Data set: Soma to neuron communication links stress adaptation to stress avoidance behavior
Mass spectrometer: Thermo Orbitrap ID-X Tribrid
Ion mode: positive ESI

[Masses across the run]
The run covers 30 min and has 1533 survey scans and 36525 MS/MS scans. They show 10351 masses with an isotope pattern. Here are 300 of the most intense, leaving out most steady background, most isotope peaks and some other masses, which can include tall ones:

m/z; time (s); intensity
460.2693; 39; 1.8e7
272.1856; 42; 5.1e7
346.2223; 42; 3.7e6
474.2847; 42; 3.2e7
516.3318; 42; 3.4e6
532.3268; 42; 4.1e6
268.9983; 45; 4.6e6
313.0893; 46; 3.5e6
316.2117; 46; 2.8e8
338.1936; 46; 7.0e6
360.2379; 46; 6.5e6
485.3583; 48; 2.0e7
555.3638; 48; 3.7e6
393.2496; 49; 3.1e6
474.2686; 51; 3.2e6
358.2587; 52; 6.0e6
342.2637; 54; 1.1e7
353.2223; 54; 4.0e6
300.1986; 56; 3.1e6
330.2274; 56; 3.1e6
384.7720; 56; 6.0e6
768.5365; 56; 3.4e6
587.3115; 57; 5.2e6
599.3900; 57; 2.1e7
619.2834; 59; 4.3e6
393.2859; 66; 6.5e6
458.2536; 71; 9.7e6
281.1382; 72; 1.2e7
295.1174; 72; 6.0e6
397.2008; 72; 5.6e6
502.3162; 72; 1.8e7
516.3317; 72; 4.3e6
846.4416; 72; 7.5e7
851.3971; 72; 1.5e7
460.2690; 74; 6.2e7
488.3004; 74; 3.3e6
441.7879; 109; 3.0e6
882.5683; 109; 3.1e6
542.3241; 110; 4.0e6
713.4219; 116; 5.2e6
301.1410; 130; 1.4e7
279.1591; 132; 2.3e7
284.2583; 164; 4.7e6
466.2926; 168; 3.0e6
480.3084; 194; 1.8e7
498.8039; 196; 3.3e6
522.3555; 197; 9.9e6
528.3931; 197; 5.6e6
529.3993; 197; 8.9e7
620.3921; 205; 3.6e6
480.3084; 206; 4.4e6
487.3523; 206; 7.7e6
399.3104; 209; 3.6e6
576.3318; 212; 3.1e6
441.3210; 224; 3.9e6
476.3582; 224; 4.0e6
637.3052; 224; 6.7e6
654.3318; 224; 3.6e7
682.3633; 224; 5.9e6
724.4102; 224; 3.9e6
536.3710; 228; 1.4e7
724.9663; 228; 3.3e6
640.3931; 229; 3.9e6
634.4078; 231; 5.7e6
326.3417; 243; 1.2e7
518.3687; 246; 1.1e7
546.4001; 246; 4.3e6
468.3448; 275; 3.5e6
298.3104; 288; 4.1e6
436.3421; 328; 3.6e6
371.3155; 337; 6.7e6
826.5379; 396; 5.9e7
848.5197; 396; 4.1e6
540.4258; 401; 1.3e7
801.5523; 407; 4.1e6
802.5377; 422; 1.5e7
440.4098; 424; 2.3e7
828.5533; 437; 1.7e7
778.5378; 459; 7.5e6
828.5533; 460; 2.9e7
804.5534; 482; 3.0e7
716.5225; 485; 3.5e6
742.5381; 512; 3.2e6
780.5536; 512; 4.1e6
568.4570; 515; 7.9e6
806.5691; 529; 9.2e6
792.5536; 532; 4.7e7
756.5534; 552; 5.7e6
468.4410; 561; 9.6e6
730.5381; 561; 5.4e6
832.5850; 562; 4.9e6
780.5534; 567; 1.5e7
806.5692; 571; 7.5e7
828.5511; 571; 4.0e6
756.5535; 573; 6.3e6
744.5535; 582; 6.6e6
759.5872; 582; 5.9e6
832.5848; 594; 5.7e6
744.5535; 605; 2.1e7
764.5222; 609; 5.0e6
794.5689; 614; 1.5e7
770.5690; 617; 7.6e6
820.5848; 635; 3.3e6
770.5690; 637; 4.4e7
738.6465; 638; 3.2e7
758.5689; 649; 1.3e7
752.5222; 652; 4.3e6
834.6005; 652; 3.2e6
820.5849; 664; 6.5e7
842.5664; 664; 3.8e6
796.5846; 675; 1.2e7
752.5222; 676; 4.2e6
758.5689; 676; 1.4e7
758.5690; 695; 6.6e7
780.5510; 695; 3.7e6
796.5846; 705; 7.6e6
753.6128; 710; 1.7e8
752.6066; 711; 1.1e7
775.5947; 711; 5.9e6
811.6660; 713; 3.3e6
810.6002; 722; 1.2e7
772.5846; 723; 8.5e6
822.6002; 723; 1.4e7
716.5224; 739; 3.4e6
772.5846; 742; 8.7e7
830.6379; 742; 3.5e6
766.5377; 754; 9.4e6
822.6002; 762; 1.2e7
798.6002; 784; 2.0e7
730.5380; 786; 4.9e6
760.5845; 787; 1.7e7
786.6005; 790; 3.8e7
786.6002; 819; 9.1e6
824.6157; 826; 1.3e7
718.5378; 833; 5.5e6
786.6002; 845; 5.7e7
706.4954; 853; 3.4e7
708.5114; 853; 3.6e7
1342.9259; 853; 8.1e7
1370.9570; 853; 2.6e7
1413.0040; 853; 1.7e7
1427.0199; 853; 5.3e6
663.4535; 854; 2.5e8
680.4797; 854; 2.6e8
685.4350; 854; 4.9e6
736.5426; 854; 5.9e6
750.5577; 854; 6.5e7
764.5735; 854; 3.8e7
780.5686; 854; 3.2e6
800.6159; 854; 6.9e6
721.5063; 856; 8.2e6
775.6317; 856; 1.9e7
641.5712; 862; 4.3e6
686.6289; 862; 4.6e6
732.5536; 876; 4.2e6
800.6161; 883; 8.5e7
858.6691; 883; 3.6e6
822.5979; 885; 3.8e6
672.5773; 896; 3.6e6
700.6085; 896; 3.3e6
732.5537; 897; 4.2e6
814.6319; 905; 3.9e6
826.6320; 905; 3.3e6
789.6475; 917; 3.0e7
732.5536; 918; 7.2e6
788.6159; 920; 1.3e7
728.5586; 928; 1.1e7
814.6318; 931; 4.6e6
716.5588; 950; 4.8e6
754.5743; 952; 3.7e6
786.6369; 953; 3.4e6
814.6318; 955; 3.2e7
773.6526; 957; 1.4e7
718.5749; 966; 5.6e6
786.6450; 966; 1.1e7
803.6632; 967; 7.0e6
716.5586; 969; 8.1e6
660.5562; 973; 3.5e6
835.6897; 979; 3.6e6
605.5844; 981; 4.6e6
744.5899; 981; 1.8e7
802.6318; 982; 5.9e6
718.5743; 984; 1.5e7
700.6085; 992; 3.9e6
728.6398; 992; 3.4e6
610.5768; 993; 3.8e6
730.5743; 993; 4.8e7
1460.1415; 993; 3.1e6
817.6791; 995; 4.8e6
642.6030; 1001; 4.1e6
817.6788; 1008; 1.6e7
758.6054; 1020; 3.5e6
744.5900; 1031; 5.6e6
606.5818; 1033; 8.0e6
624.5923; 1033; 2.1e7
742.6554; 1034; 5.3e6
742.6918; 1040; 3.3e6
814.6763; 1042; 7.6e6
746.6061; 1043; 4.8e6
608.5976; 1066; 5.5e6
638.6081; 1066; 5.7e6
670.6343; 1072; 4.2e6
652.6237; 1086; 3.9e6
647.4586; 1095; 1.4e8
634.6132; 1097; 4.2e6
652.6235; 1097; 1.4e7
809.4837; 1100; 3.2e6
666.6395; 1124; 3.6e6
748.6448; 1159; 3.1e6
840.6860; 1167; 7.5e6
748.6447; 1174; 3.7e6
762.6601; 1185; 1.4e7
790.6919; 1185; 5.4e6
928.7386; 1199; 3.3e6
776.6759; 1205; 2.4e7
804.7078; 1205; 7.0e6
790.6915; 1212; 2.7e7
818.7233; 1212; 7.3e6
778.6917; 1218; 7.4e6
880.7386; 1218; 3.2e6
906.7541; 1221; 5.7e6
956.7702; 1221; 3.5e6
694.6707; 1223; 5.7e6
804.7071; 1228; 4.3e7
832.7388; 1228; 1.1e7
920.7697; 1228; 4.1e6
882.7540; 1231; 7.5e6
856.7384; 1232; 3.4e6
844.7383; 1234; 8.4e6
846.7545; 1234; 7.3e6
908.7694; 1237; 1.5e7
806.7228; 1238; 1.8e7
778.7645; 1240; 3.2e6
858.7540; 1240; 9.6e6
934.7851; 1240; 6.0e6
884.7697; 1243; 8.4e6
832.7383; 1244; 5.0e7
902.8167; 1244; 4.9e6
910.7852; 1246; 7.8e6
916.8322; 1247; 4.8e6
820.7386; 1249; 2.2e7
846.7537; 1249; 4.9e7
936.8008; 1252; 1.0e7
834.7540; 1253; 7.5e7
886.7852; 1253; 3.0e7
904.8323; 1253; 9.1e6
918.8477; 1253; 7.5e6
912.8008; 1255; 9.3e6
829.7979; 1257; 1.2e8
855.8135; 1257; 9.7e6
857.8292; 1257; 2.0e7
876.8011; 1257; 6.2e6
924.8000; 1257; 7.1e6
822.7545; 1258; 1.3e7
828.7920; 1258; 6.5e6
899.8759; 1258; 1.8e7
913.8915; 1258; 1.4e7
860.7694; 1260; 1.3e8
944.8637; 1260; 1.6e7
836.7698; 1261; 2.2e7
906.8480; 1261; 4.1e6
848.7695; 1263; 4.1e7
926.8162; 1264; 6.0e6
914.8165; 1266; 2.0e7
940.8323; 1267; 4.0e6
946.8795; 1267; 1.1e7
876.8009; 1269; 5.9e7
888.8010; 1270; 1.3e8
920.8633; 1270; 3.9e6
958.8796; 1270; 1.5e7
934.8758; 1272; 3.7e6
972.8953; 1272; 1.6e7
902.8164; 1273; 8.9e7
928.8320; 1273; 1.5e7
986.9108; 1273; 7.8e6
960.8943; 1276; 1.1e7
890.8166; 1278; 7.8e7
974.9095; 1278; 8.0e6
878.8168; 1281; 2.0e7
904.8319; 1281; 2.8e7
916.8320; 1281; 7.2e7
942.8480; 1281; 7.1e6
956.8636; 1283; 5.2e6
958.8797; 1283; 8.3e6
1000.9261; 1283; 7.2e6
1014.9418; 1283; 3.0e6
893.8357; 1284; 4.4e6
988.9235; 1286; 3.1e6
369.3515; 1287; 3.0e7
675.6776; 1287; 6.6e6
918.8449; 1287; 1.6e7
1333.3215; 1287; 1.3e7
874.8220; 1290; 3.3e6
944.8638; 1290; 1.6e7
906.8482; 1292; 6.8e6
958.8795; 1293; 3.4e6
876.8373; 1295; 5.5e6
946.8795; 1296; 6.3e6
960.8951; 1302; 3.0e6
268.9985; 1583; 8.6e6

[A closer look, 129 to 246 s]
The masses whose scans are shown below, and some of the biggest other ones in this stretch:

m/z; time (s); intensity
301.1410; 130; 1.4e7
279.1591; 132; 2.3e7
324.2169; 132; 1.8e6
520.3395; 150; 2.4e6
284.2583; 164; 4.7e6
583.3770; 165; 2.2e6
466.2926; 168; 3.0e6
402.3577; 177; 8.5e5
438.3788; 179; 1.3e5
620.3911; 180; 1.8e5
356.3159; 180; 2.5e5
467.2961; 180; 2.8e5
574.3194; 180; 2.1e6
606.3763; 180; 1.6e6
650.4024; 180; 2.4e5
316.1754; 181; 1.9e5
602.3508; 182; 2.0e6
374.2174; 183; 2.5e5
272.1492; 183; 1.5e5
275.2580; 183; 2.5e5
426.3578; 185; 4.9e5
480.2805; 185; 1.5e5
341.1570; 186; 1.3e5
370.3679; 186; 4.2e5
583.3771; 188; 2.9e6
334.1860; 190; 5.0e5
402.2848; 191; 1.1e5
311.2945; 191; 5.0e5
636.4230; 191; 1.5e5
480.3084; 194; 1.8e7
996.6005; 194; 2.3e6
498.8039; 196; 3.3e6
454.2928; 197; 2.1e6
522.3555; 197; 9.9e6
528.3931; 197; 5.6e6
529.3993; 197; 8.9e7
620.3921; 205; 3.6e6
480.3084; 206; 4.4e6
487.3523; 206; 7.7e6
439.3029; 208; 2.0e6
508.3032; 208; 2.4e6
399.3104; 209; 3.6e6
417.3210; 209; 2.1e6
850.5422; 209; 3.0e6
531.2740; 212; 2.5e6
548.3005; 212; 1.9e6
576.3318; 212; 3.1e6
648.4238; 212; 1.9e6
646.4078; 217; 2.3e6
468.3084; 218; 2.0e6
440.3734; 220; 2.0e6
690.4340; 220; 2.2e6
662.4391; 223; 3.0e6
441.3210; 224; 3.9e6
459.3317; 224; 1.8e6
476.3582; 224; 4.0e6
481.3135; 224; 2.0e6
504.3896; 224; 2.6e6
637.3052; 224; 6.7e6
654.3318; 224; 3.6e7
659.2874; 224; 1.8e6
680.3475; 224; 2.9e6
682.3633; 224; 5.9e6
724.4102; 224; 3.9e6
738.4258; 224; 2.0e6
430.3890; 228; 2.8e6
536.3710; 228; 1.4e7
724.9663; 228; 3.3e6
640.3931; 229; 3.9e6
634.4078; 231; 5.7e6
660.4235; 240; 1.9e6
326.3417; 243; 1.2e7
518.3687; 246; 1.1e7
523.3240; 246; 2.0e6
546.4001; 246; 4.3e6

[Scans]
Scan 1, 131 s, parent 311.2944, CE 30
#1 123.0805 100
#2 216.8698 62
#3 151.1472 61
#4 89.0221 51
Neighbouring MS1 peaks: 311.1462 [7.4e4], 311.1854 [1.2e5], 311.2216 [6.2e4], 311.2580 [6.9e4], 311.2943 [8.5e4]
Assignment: The ion is C20H39O2+.
Annotated peaks: 123.0805 C8H11O+ | 151.1472 C11H19+ (C9H20O2 lost)

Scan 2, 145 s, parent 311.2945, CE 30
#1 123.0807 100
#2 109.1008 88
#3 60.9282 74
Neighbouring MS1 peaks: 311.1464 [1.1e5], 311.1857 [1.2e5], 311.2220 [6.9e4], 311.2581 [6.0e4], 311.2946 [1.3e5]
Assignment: The ion is C20H39O2+.
Annotated peaks: 109.1008 C8H13+ | 123.0807 C8H11O+

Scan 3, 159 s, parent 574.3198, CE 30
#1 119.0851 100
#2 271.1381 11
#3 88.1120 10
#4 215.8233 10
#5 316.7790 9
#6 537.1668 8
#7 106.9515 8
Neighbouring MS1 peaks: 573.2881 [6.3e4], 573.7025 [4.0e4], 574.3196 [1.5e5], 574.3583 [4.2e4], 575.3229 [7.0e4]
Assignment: Candidate ion formulas, none certain: C26H49NNaO11+, score 0.19. Fragments with one fitting formula: 119.0851 C9H11+, 88.1120 C5H14N+.

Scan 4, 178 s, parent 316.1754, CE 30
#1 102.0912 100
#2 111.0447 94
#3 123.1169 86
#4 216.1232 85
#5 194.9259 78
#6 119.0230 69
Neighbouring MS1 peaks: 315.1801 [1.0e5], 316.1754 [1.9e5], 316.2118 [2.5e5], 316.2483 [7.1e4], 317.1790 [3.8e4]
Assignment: Ion formula probably C15H26NO6+. The spectrum may be mixed.
Annotated peaks: 102.0912 C5H12NO+ | 111.0447 C6H7O2+ | 123.1169 C9H15+ (C6H11NO6 lost) | 216.1232 C10H18NO4+ (C5H8O2 lost)

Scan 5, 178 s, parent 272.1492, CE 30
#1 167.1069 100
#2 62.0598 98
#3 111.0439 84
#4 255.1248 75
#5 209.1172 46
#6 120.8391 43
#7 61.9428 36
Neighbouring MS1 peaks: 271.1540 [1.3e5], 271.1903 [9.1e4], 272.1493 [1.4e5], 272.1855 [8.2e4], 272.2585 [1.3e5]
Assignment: Ion formula probably C13H22NO5+. This scan alone may not settle the call. The spectrum may be mixed.
Annotated peaks: 111.0439 C6H7O2+ (C7H15NO3 lost) | 167.1069 C10H15O2+ (C3H7NO3 lost) | 209.1172 C12H17O3+ (CH5NO2 lost)

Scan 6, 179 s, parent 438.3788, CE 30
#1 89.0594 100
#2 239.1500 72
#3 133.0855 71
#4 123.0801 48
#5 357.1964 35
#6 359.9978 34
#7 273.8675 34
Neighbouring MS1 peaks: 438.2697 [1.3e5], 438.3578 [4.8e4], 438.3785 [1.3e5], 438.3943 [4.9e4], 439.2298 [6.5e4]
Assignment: Likely formula C23H48O6 ([M+NH4]+, ion C23H52NO6+). Class: Organooxygen compounds. This scan alone may not settle the call. The spectrum may be mixed.
Annotated peaks: 123.0801 C8H11O+

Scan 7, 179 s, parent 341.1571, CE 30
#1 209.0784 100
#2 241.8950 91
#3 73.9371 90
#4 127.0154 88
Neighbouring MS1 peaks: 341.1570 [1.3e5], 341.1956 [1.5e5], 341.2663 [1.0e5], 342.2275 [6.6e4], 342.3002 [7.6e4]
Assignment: The ion is C15H26NaO7+. Another ion of the same compound would help confirm this.
Annotated peaks: 209.0784 C9H14NaO4+ (C6H12O3 lost)

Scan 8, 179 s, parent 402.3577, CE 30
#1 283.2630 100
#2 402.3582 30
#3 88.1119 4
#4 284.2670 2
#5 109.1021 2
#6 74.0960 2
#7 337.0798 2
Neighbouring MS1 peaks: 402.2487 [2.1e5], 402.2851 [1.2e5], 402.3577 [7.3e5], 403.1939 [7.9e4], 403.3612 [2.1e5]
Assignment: The ion is C23H48NO4+.
Annotated peaks: 283.2630 C18H35O2+ (C5H13NO2 lost) | 402.3582 C23H48NO4+ (precursor)

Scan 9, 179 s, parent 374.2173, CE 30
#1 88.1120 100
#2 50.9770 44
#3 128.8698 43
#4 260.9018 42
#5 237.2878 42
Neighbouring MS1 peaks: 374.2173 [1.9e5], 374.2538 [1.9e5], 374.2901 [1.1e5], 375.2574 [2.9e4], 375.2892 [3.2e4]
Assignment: Ion formula probably C18H32NO7+. This scan alone may not settle the call. Much of the strong signal is not assigned to this ion. The spectrum may be mixed.

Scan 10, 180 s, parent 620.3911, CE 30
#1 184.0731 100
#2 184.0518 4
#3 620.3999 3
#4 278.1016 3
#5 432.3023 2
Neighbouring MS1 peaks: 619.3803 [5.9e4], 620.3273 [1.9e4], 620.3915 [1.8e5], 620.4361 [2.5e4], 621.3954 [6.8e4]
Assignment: Ion formula probably C31H59NO9P+.
Annotated peaks: 184.0731 C5H15NO4P+

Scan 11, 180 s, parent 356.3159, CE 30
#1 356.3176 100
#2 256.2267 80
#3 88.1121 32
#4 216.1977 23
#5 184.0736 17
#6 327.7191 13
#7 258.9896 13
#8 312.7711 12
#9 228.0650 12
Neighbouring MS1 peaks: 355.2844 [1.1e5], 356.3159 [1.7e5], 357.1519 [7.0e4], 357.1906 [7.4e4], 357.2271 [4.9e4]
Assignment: Candidate ion formulas, none certain: C21H42NO3+, score 0.70. Under C21H42NO3+: fragment formulas: 256.2267 C15H30NO2+, 88.1121 C5H14N+.

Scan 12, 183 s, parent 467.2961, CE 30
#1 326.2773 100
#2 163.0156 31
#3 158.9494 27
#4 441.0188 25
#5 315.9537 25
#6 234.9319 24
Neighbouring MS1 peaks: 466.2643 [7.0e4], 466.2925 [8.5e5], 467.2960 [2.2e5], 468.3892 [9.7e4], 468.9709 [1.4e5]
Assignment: Ion formula probably C22H45NO7P+. The selected precursor is its M+1 isotope peak.

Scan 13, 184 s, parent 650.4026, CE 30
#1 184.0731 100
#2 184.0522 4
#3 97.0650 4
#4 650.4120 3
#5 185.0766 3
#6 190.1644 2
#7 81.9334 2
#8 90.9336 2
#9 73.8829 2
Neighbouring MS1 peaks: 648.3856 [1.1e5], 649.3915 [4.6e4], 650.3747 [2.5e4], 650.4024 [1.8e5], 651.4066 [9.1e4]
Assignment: The ion is C32H61NO10P+. Class: Glycerophospholipids.
Annotated peaks: 184.0731 C5H15NO4P+

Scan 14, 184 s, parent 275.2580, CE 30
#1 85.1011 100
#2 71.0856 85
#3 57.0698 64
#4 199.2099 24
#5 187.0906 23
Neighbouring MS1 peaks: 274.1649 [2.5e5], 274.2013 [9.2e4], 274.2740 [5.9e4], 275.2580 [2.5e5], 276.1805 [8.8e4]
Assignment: Likely formula C16H34O3 ([M+H]+, ion C16H35O3+).
Annotated peaks: 57.0698 C4H9+ | 71.0856 C5H11+ | 85.1011 C6H13+ (C10H22O3 lost)

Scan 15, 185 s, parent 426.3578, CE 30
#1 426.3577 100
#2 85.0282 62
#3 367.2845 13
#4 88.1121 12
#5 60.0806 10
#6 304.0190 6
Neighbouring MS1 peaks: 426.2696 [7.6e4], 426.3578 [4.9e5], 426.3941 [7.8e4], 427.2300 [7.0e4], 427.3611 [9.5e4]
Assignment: Fragments are those of a acylcarnitine. Mass fits CAR 18:1, C25H47NO4, as [M+H]+. Double-bond position and branching are not determined.
Annotated peaks: 60.0806 C3H10N+ | 85.0282 C4H5O2+ | 88.1121 C5H14N+ | 367.2845 C22H39O4+ (C3H9N lost) | 426.3577 C25H48NO4+ (precursor)

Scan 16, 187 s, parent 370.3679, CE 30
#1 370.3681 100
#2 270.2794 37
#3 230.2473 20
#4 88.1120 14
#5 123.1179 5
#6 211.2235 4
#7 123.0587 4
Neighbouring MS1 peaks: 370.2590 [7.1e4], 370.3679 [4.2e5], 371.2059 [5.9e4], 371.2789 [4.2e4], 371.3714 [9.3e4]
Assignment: Ion formula probably C23H48NO2+.
Annotated peaks: 88.1120 C5H14N+ | 230.2473 C14H32NO+ (C9H16O lost) | 270.2794 C17H36NO+ (C6H12O lost) | 370.3681 C23H48NO2+ (precursor)
Chance of each structure for C23H48NO2 [M]+: CC1(C)CC(O)CC(C)(C)[N+]1(C)CCCCCCCCCCCCCO: 13% | something else: 87%

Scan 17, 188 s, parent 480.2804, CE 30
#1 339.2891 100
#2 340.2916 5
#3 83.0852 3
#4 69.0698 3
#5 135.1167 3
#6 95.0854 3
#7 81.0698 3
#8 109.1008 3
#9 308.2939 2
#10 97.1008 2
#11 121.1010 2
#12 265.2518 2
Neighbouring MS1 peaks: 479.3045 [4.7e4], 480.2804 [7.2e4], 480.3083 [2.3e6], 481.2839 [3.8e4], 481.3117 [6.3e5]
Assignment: Ion formula probably C22H42NO10+. The call may need more than this one scan. The spectrum may be mixed.
Annotated peaks: 339.2891 C21H39O3+ (CH3NO7 lost)

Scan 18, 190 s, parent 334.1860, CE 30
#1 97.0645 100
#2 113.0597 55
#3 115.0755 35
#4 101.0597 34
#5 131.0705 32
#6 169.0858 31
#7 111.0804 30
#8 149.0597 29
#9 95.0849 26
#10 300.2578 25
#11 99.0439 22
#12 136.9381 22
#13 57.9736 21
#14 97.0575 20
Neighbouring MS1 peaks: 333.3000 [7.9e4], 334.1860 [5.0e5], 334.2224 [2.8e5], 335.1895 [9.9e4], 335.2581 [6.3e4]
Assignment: The ion is C15H28NO7+.
Annotated peaks: 95.0849 C7H11+ | 97.0645 C6H9O+ | 99.0439 C5H7O2+ | 101.0597 C5H9O2+ | 111.0804 C7H11O+ | 113.0597 C6H9O2+ | 115.0755 C6H11O2+ | 131.0705 C6H11O3+ | 149.0597 C9H9O2+ | 169.0858 C9H13O3+ (C6H15NO4 lost)

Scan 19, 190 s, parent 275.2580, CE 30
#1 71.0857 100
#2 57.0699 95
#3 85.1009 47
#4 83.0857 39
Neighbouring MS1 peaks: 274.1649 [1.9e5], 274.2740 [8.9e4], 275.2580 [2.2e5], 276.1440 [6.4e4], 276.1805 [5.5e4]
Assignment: Likely formula C16H34O3 ([M+H]+, ion C16H35O3+).
Annotated peaks: 57.0699 C4H9+ | 71.0857 C5H11+ | 83.0857 C6H11+ | 85.1009 C6H13+ (C10H22O3 lost)

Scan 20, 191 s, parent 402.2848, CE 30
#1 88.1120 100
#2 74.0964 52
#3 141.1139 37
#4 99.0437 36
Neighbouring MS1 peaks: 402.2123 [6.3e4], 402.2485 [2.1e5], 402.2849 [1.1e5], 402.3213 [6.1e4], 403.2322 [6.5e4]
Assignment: Ion formula probably C21H40NO6+. The spectrum may be mixed.
Annotated peaks: 74.0964 C4H12N+ | 88.1120 C5H14N+ | 99.0437 C5H7O2+

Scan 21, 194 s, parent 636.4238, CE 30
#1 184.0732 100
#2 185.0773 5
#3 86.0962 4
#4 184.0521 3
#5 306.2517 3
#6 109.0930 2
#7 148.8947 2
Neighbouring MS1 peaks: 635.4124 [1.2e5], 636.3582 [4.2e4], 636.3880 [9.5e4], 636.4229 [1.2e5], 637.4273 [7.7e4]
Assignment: Likely formula C32H62NO9P ([M+H]+, ion C32H63NO9P+). Class: Glycerophospholipids. The spectrum may be mixed.
Annotated peaks: 184.0732 C5H15NO4P+

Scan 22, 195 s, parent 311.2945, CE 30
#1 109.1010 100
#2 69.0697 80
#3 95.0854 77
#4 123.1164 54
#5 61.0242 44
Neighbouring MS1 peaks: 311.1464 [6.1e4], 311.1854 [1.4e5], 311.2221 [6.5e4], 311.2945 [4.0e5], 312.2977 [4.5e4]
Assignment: The ion is C20H39O2+.
Annotated peaks: 69.0697 C5H9+ | 95.0854 C7H11+ | 109.1010 C8H13+ | 123.1164 C9H15+ (C11H24O2 lost)

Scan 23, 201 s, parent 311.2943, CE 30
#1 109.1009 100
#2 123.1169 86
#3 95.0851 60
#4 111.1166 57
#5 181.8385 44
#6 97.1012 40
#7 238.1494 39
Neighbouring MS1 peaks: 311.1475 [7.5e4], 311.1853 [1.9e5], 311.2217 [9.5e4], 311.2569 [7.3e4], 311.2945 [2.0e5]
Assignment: The ion is C20H39O2+.
Annotated peaks: 95.0851 C7H11+ | 97.1012 C7H13+ | 109.1009 C8H13+ | 111.1166 C8H15+ | 123.1169 C9H15+ (C11H24O2 lost)
Chance of each structure for C20H38O2 [M+H]+: ethenyl octadecanoate, C=COC(=O)CCCCCCCCCCCCCCCCC: 8% | 2-[(9Z,12Z)-octadeca-9,12-dienoxy]ethanol, CCCCCC=CCC=CCCCCCCCCOCCO: 6% | something else: 86%

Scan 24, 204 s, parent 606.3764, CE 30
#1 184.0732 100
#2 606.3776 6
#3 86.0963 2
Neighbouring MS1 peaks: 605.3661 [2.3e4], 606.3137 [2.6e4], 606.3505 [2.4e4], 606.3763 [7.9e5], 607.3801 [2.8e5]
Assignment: Tentatively the lipid PC 22:2;O (C30H56NO9P, [M+H]+).
Annotated peaks: 184.0732 C5H15NO4P+ | 606.3776 C30H57NO9P+ (precursor)

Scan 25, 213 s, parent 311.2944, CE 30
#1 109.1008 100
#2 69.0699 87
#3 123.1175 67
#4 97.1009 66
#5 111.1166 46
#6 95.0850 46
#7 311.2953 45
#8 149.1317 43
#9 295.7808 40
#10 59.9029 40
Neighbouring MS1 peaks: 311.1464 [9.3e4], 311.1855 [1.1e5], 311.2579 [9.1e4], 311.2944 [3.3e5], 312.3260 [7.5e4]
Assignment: The ion is C20H39O2+.
Annotated peaks: 69.0699 C5H9+ | 95.0850 C7H11+ | 97.1009 C7H13+ | 109.1008 C8H13+ | 111.1166 C8H15+ | 123.1175 C9H15+ (C11H24O2 lost) | 149.1317 C11H17+ | 311.2953 C20H39O2+ (precursor)

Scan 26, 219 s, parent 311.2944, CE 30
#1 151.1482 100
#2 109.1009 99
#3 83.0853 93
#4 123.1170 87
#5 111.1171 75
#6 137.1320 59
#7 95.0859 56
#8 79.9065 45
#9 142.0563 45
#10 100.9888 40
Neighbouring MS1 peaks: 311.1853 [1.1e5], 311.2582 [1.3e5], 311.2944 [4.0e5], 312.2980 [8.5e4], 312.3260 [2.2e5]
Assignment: The ion is C20H39O2+.
Annotated peaks: 83.0853 C6H11+ | 95.0859 C7H11+ | 109.1009 C8H13+ | 111.1171 C8H15+ | 123.1170 C9H15+ (C11H24O2 lost) | 137.1320 C10H17+ (C10H22O2 lost) | 151.1482 C11H19+ (C9H20O2 lost)

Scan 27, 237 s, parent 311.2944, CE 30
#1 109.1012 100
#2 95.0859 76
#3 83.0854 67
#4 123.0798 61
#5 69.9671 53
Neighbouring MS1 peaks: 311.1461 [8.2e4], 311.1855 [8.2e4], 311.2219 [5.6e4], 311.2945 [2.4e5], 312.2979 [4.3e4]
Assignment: The ion is C20H39O2+.
Annotated peaks: 83.0854 C6H11+ | 95.0859 C7H11+ | 109.1012 C8H13+ | 123.0798 C8H11O+
Chance of each structure for C20H38O2 [M+H]+: oleyl acetate, CCCCCCCCC=CCCCCCCCCOC(C)=O: 25% | 2-[(9Z,12Z)-octadeca-9,12-dienoxy]ethanol, CCCCCC=CCC=CCCCCCCCCOCCO: 6% | something else: 69%

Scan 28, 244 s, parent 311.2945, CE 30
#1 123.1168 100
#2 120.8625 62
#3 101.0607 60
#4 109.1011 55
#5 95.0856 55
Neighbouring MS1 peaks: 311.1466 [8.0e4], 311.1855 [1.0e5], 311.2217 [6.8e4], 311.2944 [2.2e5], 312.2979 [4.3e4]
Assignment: The ion is C20H39O2+.
Annotated peaks: 95.0856 C7H11+ | 109.1011 C8H13+ | 123.1168 C9H15+ (C11H24O2 lost)
Chance of each structure for C20H38O2 [M+H]+: ethenyl octadecanoate, C=COC(=O)CCCCCCCCCCCCCCCCC: 9% | 2-[(9Z,12Z)-octadeca-9,12-dienoxy]ethanol, CCCCCC=CCC=CCCCCCCCCOCCO: 4% | something else: 87%

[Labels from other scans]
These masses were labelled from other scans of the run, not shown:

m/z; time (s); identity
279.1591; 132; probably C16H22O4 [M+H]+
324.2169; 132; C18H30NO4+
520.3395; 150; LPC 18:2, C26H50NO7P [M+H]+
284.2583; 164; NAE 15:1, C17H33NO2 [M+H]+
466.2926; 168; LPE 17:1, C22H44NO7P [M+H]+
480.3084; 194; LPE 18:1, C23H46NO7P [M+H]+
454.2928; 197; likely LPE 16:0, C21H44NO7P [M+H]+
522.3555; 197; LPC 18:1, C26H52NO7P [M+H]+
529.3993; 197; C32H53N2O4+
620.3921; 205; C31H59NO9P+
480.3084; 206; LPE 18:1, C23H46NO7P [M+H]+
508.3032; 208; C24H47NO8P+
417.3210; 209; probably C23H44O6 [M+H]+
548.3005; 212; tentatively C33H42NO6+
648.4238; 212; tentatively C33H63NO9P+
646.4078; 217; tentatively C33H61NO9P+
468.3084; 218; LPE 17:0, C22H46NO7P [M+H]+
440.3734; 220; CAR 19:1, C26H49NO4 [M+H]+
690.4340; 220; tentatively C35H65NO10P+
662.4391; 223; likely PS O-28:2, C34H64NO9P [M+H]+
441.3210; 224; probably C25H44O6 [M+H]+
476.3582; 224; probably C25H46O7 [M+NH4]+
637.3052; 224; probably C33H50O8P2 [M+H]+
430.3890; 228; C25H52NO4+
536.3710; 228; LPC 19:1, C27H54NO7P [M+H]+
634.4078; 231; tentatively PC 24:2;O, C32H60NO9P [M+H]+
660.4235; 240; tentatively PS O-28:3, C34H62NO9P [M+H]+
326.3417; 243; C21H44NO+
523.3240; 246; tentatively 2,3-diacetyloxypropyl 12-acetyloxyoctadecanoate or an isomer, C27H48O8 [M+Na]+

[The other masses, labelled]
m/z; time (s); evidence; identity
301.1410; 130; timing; probably [M+Na]+ of the molecule that gives 279.1591 (C16H22O4)
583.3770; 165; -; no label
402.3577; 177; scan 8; C23H48NO4+
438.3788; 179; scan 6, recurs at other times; probably C23H48O6 [M+NH4]+ (the spectrum may be mixed) (perhaps background, or a peak's tail)
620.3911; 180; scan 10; tentatively C31H59NO9P+
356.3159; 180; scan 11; no label
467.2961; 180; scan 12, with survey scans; probably an isotope peak of 466.2925
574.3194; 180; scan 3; no label
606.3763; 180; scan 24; tentatively PC 22:2;O, C30H56NO9P [M+H]+
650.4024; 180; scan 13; C32H61NO10P+
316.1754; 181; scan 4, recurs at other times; tentatively C15H26NO6+ (the spectrum may be mixed) (perhaps background, or a peak's tail)
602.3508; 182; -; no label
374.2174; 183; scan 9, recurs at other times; tentatively C18H32NO7+ (the spectrum may be mixed) (perhaps background, or a peak's tail)
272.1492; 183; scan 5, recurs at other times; tentatively C13H22NO5+ (the spectrum may be mixed) (perhaps background, or a peak's tail)
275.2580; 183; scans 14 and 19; probably C16H34O3 [M+H]+
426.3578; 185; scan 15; CAR 18:1, C25H47NO4 [M+H]+
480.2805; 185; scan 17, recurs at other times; tentatively C22H42NO10+ (the spectrum may be mixed) (perhaps background, or a peak's tail)
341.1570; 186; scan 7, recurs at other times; probably C15H26NaO7+ (perhaps background, or a peak's tail)
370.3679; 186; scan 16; tentatively C23H48NO2+
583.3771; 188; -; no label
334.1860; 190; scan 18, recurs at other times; C15H28NO7+ (perhaps background, or a peak's tail)
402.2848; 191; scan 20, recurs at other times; tentatively C21H40NO6+ (the spectrum may be mixed) (perhaps background, or a peak's tail)
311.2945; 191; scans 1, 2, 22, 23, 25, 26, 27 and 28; C20H39O2+
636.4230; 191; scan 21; probably C32H62NO9P [M+H]+ (the spectrum may be mixed)
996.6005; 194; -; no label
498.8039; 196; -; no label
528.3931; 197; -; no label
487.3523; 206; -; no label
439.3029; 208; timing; probably [M+Na]+ of the molecule that gives 417.3210 (C23H44O6)
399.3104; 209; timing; probably [M+H-H2O]+ of the molecule that gives 417.3210 (C23H44O6)
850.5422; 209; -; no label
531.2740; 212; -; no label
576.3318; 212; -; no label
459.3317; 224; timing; probably [M+H]+ of the molecule that gives 476.3582 (C25H46O7)
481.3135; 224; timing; probably [M+Na]+ of the molecule that gives 476.3582 (C25H46O7)
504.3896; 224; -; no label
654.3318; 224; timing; probably [M+NH4]+ of the molecule that gives 637.3052 (C33H50O8P2)
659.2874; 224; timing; probably [M+Na]+ of the molecule that gives 637.3052 (C33H50O8P2)
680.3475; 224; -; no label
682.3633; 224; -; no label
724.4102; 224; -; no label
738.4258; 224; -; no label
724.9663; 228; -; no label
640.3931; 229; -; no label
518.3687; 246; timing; probably [M+NH4]+ of the molecule that gives 523.3240 (C27H48O8)
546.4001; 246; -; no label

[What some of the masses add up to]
- At 132 s, 2 masses probably come from one molecule, C16H22O4: 279.1591 [M+H]+ and 301.1410 [M+Na]+.
- At 209 s, 3 masses probably come from one molecule, C23H44O6: 417.3210 [M+H]+, 439.3029 [M+Na]+ and 399.3104 [M+H-H2O]+.
- At 224 s, 3 masses probably come from one molecule, C33H50O8P2: 637.3052 [M+H]+, 659.2874 [M+Na]+ and 654.3318 [M+NH4]+.
- At 224 s, 3 masses probably come from one molecule, C25H46O7: 476.3582 [M+NH4]+, 459.3317 [M+H]+ and 481.3135 [M+Na]+.
- At 246 s, 2 masses probably come from one molecule, tentatively 2,3-diacetyloxypropyl 12-acetyloxyoctadecanoate or an isomer (C27H48O8): 523.3240 [M+Na]+ and 518.3687 [M+NH4]+.